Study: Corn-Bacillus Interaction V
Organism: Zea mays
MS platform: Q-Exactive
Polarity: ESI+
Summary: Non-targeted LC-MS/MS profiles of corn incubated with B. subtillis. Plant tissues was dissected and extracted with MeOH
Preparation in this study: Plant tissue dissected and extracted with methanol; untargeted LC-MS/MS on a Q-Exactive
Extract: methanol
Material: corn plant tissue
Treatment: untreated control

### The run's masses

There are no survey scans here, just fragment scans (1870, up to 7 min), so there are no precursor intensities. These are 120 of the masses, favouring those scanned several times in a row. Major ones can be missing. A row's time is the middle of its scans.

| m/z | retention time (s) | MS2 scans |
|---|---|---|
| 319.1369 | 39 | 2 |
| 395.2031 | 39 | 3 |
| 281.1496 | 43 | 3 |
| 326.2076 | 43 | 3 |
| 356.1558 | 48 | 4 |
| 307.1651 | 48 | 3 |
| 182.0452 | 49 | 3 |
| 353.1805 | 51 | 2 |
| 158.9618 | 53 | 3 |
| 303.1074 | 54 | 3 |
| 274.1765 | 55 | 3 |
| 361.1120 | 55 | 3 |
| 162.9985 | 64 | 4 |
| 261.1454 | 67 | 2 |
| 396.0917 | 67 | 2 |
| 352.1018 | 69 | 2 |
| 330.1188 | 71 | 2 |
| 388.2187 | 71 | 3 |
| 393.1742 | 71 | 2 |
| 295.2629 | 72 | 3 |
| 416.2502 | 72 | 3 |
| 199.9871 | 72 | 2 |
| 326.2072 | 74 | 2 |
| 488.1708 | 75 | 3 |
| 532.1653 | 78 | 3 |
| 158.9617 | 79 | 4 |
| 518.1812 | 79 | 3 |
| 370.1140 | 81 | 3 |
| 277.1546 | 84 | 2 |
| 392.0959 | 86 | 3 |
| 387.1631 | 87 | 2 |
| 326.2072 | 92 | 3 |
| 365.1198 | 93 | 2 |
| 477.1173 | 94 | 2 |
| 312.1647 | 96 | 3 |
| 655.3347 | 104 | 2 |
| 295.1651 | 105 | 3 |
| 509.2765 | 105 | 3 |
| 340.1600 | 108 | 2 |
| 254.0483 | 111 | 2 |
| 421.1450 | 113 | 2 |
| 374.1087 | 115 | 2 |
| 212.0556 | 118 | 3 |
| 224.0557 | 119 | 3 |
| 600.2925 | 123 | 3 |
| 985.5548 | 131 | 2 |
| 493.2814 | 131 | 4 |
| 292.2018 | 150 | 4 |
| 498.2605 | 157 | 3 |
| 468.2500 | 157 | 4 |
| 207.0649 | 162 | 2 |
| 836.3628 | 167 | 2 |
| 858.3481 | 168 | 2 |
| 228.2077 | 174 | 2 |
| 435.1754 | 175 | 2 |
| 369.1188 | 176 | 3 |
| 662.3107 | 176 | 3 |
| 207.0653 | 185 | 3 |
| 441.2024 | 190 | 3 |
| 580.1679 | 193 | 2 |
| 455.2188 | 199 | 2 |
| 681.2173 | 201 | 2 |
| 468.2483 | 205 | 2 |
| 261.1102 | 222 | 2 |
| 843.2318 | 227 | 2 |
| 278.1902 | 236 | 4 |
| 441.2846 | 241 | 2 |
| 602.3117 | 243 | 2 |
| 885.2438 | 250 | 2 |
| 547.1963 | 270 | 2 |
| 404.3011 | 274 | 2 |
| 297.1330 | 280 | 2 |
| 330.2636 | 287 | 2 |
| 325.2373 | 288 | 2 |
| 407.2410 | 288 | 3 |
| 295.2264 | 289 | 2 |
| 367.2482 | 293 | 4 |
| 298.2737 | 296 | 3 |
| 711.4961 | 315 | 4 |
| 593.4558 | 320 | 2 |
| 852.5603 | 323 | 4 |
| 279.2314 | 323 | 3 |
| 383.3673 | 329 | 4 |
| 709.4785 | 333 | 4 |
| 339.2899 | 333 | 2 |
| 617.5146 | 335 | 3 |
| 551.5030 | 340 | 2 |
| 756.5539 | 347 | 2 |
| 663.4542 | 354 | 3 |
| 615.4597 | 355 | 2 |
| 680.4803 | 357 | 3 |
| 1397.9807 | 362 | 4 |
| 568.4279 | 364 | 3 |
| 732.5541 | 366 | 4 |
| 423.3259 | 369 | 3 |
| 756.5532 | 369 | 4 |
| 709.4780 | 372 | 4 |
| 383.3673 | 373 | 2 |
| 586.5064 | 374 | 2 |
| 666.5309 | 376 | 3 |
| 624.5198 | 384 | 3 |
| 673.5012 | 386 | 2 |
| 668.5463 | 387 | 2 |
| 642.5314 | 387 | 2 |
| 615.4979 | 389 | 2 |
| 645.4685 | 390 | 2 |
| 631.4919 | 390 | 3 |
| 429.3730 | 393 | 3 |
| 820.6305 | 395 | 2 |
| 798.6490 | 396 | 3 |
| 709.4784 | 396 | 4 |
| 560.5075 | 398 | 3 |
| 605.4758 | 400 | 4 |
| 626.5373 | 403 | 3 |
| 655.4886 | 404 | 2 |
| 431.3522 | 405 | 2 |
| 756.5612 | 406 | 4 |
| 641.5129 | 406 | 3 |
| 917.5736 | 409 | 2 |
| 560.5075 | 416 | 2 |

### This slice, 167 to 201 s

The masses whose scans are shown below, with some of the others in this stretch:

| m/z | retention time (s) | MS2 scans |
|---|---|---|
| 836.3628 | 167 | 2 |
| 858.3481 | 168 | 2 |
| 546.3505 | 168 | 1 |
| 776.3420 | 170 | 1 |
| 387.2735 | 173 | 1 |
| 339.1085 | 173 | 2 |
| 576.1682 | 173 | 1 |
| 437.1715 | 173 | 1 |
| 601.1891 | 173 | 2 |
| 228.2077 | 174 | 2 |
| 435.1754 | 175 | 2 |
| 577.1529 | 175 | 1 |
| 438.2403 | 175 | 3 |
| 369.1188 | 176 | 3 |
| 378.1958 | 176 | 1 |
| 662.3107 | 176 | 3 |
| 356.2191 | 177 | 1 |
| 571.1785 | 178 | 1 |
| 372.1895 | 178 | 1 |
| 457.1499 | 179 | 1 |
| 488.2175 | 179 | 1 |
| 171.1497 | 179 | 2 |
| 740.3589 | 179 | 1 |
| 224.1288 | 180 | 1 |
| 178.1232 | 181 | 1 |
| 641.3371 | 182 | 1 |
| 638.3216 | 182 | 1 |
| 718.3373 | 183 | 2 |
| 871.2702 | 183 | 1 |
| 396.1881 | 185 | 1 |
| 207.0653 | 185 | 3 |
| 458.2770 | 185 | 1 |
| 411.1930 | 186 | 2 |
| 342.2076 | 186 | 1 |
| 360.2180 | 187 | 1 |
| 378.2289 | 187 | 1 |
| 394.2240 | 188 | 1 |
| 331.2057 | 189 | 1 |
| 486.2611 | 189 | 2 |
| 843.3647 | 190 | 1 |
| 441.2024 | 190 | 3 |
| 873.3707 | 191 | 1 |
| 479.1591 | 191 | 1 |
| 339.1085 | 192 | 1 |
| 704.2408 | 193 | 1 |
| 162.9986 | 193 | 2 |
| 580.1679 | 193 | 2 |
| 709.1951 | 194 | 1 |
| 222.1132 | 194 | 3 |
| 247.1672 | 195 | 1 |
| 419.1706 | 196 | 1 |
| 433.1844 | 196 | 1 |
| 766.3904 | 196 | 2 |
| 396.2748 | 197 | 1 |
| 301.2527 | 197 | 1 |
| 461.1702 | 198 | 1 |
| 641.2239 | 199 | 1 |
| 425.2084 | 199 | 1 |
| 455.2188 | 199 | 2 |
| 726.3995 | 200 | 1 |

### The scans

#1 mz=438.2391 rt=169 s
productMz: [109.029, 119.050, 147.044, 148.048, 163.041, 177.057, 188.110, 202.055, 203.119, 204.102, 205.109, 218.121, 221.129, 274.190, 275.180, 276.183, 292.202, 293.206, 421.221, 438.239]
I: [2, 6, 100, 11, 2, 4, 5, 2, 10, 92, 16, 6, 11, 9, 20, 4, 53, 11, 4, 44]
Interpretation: Neutral formula C25H31N3O4 ([M+H]+); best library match Dicoumaroyl Spermidine, SMILES O=C(C=Cc1ccc(O)cc1)NCCCCNCCCNC(=O)C=Cc1ccc(O)cc1. Stereochemistry is not determined. Belongs to Benzenoids / Benzene and substituted derivatives.
Annotated peaks:
438.239 precursor
292.202 C16H26N3O2+ (loss of C9H6O2)
275.180 C21H23+ (loss of C4H9N3O4)
274.190 C16H24N3O+ (loss of C9H8O3)
221.129 C12H17N2O2+ (piece *NCCCNC(=O)C=Cc1ccc(O)cc1)
205.109 C12H15NO2+•
204.102 C12H14NO2+ (piece *CCCNC(=O)C=Cc1ccc(O)cc1)
203.119 C12H15N2O+
147.044 C9H7O2+ coumaroyl acylium
119.050 C8H7O+ (piece *C=Cc1ccc(O)cc1)

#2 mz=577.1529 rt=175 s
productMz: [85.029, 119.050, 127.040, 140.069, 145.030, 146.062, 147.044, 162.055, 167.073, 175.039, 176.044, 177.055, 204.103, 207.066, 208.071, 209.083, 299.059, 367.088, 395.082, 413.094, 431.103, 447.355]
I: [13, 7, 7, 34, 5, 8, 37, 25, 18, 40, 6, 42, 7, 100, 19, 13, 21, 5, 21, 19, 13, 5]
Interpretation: Likely formula C27H28O14 ([M+H]+, ion C27H29O14+). Confidence 0.76. Likely class: Flavonoids. This scan alone may not settle the call.
Annotated peaks:
413.094 C14H21O14+ (loss of C13H8)
395.082 C14H19O13+ (loss of C13H10O)
367.088 C13H19O12+
207.066 C11H11O4+
177.055 C10H9O3+
175.039 C10H7O3+
147.044 C9H7O2+
85.029 C4H5O2+

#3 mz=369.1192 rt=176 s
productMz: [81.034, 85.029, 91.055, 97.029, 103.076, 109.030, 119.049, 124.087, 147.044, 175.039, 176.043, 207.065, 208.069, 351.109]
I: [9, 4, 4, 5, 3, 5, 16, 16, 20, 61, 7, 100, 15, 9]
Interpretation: Composition C17H21O9+; not identified further. Confidence 1.00. Likely class: Cinnamic acids and derivatives.
Annotated peaks:
351.109 C17H19O8+ (loss of H2O)
207.065 C11H11O4+ (loss of C6H10O5)
175.039 C10H7O3+ (loss of C7H14O6)
147.044 C9H7O2+
119.049 C8H7O+
97.029 C5H5O2+
91.055 C7H7+
81.034 C5H5O+

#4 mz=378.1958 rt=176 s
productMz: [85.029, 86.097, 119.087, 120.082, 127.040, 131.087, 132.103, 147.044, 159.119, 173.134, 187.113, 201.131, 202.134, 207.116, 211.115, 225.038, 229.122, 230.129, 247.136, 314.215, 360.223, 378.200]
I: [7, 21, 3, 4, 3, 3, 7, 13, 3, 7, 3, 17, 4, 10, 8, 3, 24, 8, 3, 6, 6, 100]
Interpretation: Small ions: 131.087 C10H11+, 119.087 C9H11+, 86.097 C5H12N+, 85.029 C4H5O2+.

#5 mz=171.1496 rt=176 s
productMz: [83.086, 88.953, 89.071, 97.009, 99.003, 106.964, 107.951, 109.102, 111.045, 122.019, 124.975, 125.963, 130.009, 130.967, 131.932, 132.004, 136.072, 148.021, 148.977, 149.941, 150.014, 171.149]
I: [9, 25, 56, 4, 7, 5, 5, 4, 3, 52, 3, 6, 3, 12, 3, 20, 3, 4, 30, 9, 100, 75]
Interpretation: Best ion formula, uncertain: C9H19N2O+. This spectrum alone may not be enough to confirm it. Some main peaks are unassigned, so the spectrum may be mixed.

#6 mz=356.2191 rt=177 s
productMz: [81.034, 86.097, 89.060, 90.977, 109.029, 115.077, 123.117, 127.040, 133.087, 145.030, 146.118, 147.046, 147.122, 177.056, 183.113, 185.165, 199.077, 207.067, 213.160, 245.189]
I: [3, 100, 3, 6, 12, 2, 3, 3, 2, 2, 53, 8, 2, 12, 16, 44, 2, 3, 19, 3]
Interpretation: Best ion formula, uncertain: C17H30N3O5+. Confidence 0.61.
Annotated peaks:
213.160 C11H21N2O2+ (loss of C6H9NO3)
185.165 C10H21N2O+ (loss of C7H9NO4)
183.113 C9H15N2O2+ (loss of C8H15NO3)
177.056 C10H9O3+
146.118 C7H16NO2+
109.029 C6H5O2+
86.097 C5H12N+
Chance of each structure for C17H29N3O5 [M+H]+:
CCC(C)C(NC(=O)C(NC(=O)C1CCC(=O)N1)C(C)C)C(=O)OC (in silico): 0.06
COC(=O)C(CC(C)C)NC(=O)C(NC(=O)C1CCC(=O)N1)C(C)C (in silico): 0.04
not listed: 0.90

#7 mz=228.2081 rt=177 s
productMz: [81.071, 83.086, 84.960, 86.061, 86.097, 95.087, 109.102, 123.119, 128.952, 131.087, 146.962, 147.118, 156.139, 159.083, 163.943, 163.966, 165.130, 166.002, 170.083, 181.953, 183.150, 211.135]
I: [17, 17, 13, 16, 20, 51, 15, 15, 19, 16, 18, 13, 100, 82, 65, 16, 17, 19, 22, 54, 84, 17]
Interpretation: Best ion formula, uncertain: C12H26N3O+. This scan alone may not settle the call.

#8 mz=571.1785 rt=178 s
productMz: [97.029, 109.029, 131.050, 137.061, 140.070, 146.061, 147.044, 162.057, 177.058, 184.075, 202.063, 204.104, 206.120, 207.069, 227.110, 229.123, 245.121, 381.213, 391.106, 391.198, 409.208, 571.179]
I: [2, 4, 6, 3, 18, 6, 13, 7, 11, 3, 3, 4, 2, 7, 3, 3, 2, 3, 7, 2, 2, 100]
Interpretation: Small ions: 137.061 C8H9O2+, 109.029 C6H5O2+, 97.029 C5H5O2+.

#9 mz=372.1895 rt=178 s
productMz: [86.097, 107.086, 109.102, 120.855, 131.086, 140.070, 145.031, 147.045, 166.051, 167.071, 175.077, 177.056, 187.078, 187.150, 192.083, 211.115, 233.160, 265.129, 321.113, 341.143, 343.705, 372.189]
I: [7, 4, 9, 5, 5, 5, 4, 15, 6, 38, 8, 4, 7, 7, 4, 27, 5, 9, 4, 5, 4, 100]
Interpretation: Composition C18H27N3NaO4+; not identified further. This ion alone may not settle the call.

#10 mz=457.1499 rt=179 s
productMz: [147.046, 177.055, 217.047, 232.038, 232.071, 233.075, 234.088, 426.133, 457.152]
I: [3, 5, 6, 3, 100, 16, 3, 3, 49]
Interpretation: Likely formula C22H26O9 ([M+Na]+, ion C22H26NaO9+). Confidence 0.89.
Annotated peaks:
457.152 precursor
232.071 C11H13NaO4+•
217.047 C10H10NaO4+
177.055 C10H9O3+
Chance of each structure for C22H26O9 [M+Na]+:
COc1cc(C(=O)C(CO)Oc2c(OC)cc(C=CCO)cc2OC)cc(OC)c1O (in silico): 0.12
COc1cc(C(O)C(CO)Oc2c(OC)cc(C=CCO)cc2OC)cc2c1OCO2 (in silico): 0.05
not listed: 0.83

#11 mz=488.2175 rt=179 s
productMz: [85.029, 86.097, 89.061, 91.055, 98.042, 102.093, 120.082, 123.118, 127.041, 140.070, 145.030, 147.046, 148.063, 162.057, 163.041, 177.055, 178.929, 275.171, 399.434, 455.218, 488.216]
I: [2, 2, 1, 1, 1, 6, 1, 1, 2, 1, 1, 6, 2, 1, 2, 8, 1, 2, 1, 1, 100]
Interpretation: Small ions: 120.082 C8H10N+, 89.061 C4H9O2+, 86.097 C5H12N+, 85.029 C4H5O2+.

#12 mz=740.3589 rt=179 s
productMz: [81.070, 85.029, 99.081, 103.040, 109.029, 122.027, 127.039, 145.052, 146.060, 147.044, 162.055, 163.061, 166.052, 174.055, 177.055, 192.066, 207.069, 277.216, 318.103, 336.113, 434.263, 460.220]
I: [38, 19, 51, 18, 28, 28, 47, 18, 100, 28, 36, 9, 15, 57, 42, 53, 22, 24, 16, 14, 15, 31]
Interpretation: Small ions: 103.040 C4H7O3+, 85.029 C4H5O2+, 81.070 C6H9+.

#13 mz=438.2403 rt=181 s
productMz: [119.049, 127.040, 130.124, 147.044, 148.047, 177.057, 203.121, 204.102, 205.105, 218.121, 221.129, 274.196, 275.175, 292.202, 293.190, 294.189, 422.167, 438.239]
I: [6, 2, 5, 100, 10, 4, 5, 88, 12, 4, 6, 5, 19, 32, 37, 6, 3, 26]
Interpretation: [M+H]+ of C25H31N3O4. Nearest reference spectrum Dicoumaroyl Spermidine, O=C(C=Cc1ccc(O)cc1)NCCCCNCCCNC(=O)C=Cc1ccc(O)cc1; the fit is partial, so an isomer is as likely. (Benzenoids / Benzene and substituted derivatives).
Annotated peaks:
438.239 precursor
292.202 C16H26N3O2+ (loss of C9H6O2)
275.175 C16H23N2O2+ (loss of C9H9NO2)
221.129 C12H17N2O2+
204.102 C12H14NO2+
147.044 C9H7O2+
119.049 C8H7O+

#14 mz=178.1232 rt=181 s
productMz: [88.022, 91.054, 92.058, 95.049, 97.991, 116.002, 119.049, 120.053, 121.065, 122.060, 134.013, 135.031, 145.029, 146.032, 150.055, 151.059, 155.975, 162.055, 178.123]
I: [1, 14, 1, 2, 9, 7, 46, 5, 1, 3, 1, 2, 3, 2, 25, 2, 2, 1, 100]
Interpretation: Composition C11H16NO+; not identified further. Confidence 0.96.
Annotated peaks:
178.123 precursor
122.060 C7H8NO+ (loss of C4H8)
119.049 C8H7O+ (loss of C3H9N)
91.054 C7H7+ (loss of C4H9NO)

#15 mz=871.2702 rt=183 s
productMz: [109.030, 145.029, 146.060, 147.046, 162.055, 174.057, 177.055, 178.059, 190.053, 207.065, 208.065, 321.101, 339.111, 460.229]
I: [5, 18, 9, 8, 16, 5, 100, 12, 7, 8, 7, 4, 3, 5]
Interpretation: Tentatively COc1cc(C=CC(=O)OCC2OC(CO)(OC3OC(CO)C(O)C(O)C3O)C(OC(=O)C=Cc3ccc(O)c(OC)c3)C2OC(=O)C=Cc2ccc(O)c(OC)c2)ccc1O or a related isomer (C42H46O20, [M+H]+). Confidence 0.50. Likely class: Cinnamic acids and derivatives.
Annotated peaks:
207.065 C11H11O4+
177.055 C10H9O3+
145.029 C9H5O2+

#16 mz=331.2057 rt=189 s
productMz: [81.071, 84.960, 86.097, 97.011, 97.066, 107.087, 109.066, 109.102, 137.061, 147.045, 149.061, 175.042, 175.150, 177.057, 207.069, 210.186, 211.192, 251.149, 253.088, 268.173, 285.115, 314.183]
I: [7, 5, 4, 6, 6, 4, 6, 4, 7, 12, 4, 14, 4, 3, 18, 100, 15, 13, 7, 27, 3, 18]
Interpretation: Small ions: 109.066 C7H9O+, 97.066 C6H9O+, 81.071 C6H9+. Candidate ion formulas, none certain: C16H31N2O3S+, score 0.43.

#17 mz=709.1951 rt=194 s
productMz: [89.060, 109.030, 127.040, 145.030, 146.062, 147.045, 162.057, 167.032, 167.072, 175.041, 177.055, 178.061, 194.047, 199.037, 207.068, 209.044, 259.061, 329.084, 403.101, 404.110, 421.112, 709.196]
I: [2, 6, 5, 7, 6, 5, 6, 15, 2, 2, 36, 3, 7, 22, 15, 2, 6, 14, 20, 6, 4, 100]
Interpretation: Tentatively COc1cc(C=CC(=O)OC2C(O)C(CO)OC2(COC(C)=O)OC2OC(COC(C)=O)C(O)C(OC(C)=O)C2OC(C)=O)ccc1O or a related isomer (C30H38O18, [M+Na]+). Confidence 0.51.
Annotated peaks:
709.196 precursor
329.084 C12H18NaO9+
259.061 C14H11O5+
209.044 C10H9O5+
199.037 C10H8NaO3+
177.055 C10H9O3+
167.032 C6H8NaO4+
127.040 C6H7O3+
89.060 C4H9O2+

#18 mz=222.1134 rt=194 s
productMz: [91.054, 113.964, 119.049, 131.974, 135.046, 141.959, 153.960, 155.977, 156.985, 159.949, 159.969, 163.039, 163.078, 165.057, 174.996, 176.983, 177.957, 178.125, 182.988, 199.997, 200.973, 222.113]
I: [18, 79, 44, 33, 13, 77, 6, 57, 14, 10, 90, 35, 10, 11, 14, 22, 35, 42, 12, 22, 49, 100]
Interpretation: Composition C12H16NO3+; not identified further. This scan alone may not settle the call. Some main peaks are unassigned, so the spectrum may be mixed.

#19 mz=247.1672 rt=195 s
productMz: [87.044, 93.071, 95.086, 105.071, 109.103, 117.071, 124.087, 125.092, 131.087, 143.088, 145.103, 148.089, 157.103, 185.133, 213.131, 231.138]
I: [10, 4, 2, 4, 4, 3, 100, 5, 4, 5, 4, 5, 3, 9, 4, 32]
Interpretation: Best ion formula, uncertain: C12H19N6+. This scan alone may not settle the call. Confidence 0.75.
Annotated peaks:
124.087 C6H10N3+ (loss of C6H9N3)

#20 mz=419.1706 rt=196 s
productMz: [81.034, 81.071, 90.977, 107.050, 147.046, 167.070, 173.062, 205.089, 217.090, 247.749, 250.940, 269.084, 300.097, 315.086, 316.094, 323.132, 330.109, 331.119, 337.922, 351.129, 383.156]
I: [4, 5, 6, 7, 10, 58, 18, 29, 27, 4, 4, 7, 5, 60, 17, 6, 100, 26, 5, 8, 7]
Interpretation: [M+H]+ of C22H26O8; probably syringaresinol, COc1cc(C2OCC3C(c4cc(OC)c(O)c(OC)c4)OCC23)cc(OC)c1O or a near isomer. Confidence 0.77.
Annotated peaks:
331.119 C18H19O6+ (loss of C4H8O2)
330.109 C18H18O6+•
316.094 C17H16O6+•
315.086 C17H15O6+ (loss of C5H12O2)
167.070 C9H11O3+
107.050 C7H7O+
81.071 C6H9+
81.034 C5H5O+
Chance of each structure for C22H26O8 [M+H]+:
syringaresinol, COc1cc(C2OCC3C(c4cc(OC)c(O)c(OC)c4)OCC23)cc(OC)c1O: 0.40
not listed: 0.60

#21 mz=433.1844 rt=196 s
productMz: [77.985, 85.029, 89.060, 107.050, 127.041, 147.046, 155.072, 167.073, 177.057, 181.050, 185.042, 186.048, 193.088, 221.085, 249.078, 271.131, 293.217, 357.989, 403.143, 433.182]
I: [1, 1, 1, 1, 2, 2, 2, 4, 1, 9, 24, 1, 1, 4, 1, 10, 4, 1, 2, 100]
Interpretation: Best ion formula, uncertain: C21H30NaO8+. Confidence 0.51.
Annotated peaks:
433.182 precursor
271.131 C15H20NaO3+ (loss of C6H10O5)
185.042 C6H10NaO5+
181.050 C9H9O4+
107.050 C7H7O+
89.060 C4H9O2+
85.029 C4H5O2+

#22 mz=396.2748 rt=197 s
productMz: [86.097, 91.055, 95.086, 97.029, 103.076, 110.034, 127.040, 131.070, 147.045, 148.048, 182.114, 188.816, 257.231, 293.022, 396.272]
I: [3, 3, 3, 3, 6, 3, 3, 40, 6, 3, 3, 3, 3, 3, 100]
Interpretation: Best ion formula, uncertain: C22H38NO5+. Confidence 0.87.
Annotated peaks:
396.272 precursor
131.070 C6H11O3+
103.076 C5H11O2+
97.029 C5H5O2+
95.086 C7H11+
86.097 C5H12N+

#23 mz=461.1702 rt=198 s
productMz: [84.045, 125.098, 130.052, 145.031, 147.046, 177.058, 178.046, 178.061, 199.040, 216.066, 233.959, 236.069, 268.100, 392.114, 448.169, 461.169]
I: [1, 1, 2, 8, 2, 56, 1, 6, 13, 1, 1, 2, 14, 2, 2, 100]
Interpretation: Likely formula C24H26N2O6 ([M+Na]+, ion C24H26N2NaO6+). Confidence 0.78. Likely class: Cinnamic acids and derivatives.
Annotated peaks:
461.169 precursor
199.040 C12H7O3+
177.058 C13H7N+•
Chance of each structure for C24H26N2O6 [M+Na]+:
COc1cc(C=CC(=O)NCC=CCNC(=O)C=Cc2ccc(O)c(OC)c2)ccc1O (in silico): 0.10
COc1cc(C=CC(=O)NC2CCC2NC(=O)C=Cc2ccc(O)c(OC)c2)ccc1O (in silico): 0.05
COc1ccc(C=CC(=O)NC2CC(NC(=O)C=Cc3ccc(OC)c(O)c3)C2)cc1O: 0.04
COc1cc(C=CC(=O)N2CCN(C(=O)C=Cc3ccc(O)c(OC)c3)CC2)ccc1O: 0.03
not listed: 0.78

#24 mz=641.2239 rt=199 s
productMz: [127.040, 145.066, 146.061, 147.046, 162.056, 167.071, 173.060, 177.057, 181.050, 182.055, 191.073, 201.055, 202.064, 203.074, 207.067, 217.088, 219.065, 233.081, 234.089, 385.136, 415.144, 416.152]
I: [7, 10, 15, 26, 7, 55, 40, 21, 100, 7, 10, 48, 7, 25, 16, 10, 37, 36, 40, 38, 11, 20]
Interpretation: Likely formula C33H36O13 ([M+H]+, ion C33H37O13+). Confidence 0.75.
Annotated peaks:
415.144 C15H27O13+
385.136 C14H25O12+
234.089 C13H14O4+•
233.081 C13H13O4+
219.065 C12H11O4+
201.055 C12H9O3+
181.050 C9H9O4+
173.060 C11H9O2+
167.071 C9H11O3+
127.040 C6H7O3+

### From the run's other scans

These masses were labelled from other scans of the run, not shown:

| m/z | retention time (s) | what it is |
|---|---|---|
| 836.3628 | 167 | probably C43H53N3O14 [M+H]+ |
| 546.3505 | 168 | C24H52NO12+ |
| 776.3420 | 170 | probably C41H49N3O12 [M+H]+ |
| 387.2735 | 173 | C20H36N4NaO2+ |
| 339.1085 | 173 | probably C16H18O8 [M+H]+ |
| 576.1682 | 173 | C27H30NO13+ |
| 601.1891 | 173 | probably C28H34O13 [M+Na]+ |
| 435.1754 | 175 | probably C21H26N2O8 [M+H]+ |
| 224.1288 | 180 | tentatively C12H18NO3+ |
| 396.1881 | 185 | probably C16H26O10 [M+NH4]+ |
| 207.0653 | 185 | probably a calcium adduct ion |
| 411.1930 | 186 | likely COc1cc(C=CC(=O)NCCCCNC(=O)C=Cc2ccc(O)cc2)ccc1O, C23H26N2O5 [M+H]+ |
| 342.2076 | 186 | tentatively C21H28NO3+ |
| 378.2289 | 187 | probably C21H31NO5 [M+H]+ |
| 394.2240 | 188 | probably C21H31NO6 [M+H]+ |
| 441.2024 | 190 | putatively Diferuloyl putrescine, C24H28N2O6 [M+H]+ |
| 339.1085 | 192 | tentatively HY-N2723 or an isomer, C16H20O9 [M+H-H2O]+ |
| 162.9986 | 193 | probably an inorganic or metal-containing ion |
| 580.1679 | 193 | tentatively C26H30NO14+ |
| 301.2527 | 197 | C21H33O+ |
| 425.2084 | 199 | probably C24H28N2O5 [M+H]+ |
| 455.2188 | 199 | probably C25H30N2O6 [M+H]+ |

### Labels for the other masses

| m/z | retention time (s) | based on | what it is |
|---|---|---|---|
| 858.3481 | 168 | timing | probably [M+Na]+ of the molecule that gives 836.3628 (C43H53N3O14) |
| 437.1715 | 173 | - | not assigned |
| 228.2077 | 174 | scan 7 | tentatively C12H26N3O+ |
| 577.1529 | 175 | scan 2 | probably C27H28O14 [M+H]+ |
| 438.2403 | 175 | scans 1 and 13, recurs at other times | putatively Dicoumaroyl Spermidine, C25H31N3O4 [M+H]+ (perhaps background, or a peak's tail) |
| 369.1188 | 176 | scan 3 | C17H21O9+ |
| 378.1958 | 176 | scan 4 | not assigned |
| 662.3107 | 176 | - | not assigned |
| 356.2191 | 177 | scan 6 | tentatively C17H30N3O5+ |
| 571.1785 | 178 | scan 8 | not assigned |
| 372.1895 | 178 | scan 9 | probably C18H27N3NaO4+ |
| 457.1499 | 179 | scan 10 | probably C22H26O9 [M+Na]+ |
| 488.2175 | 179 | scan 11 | not assigned |
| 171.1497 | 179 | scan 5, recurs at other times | tentatively C9H19N2O+ (the spectrum may be mixed) (perhaps background, or a peak's tail) |
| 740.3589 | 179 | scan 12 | not assigned |
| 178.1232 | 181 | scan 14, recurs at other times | C11H16NO+ (perhaps background, or a peak's tail) |
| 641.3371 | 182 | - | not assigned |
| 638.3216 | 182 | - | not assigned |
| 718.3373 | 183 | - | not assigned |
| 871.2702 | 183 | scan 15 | tentatively COc1cc(C=CC(=O)OCC2OC(CO)(OC3OC(CO)C(O)C(O)C3O)C(OC(=O)C=Cc3ccc(O)c(OC)c3)C2OC(=O)C=Cc2ccc(O)c(OC)c2)ccc1O or an isomer, C42H46O20 [M+H]+ |
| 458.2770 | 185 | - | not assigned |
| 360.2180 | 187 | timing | probably [M+H-H2O]+ of the molecule that gives 378.2289 (C21H31NO5) |
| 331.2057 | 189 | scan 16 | not assigned |
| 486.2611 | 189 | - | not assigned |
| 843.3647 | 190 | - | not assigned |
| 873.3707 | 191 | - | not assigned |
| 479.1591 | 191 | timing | probably [M+K]+ of the molecule that gives 441.2024 (putatively Diferuloyl putrescine) |
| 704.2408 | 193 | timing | probably [M+NH4]+ of the molecule that gives 709.1951 (C30H38O18) |
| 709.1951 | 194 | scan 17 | tentatively COc1cc(C=CC(=O)OC2C(O)C(CO)OC2(COC(C)=O)OC2OC(COC(C)=O)C(O)C(OC(C)=O)C2OC(C)=O)ccc1O or an isomer, C30H38O18 [M+Na]+ |
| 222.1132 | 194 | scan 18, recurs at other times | probably C12H16NO3+ (the spectrum may be mixed) (perhaps background, or a peak's tail) |
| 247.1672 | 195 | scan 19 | tentatively C12H19N6+ |
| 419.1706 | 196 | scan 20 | likely syringaresinol or an isomer, C22H26O8 [M+H]+ |
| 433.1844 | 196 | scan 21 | tentatively C21H30NaO8+ |
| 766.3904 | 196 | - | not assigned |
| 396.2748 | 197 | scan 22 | tentatively C22H38NO5+ |
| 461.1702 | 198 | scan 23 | probably C24H26N2O6 [M+Na]+ |
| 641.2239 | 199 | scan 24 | probably C33H36O13 [M+H]+ |
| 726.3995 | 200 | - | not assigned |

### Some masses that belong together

- At 167 s, 2 masses probably come from one molecule, C43H53N3O14: 836.3628 [M+H]+ and 858.3481 [M+Na]+.
- At 187 s, 2 masses probably come from one molecule, C21H31NO5: 378.2289 [M+H]+ and 360.2180 [M+H-H2O]+.
- At 190 s, 2 masses probably come from one molecule, putatively Diferuloyl putrescine (C24H28N2O6): 441.2024 [M+H]+ and 479.1591 [M+K]+.
- At 194 s, 2 masses probably come from one molecule, tentatively COc1cc(C=CC(=O)OC2C(O)C(CO)OC2(COC(C)=O)OC2OC(COC(C)=O)C(O)C(OC(C)=O)C2OC(C)=O)ccc1O or an isomer (C30H38O18): 709.1951 [M+Na]+ and 704.2408 [M+NH4]+.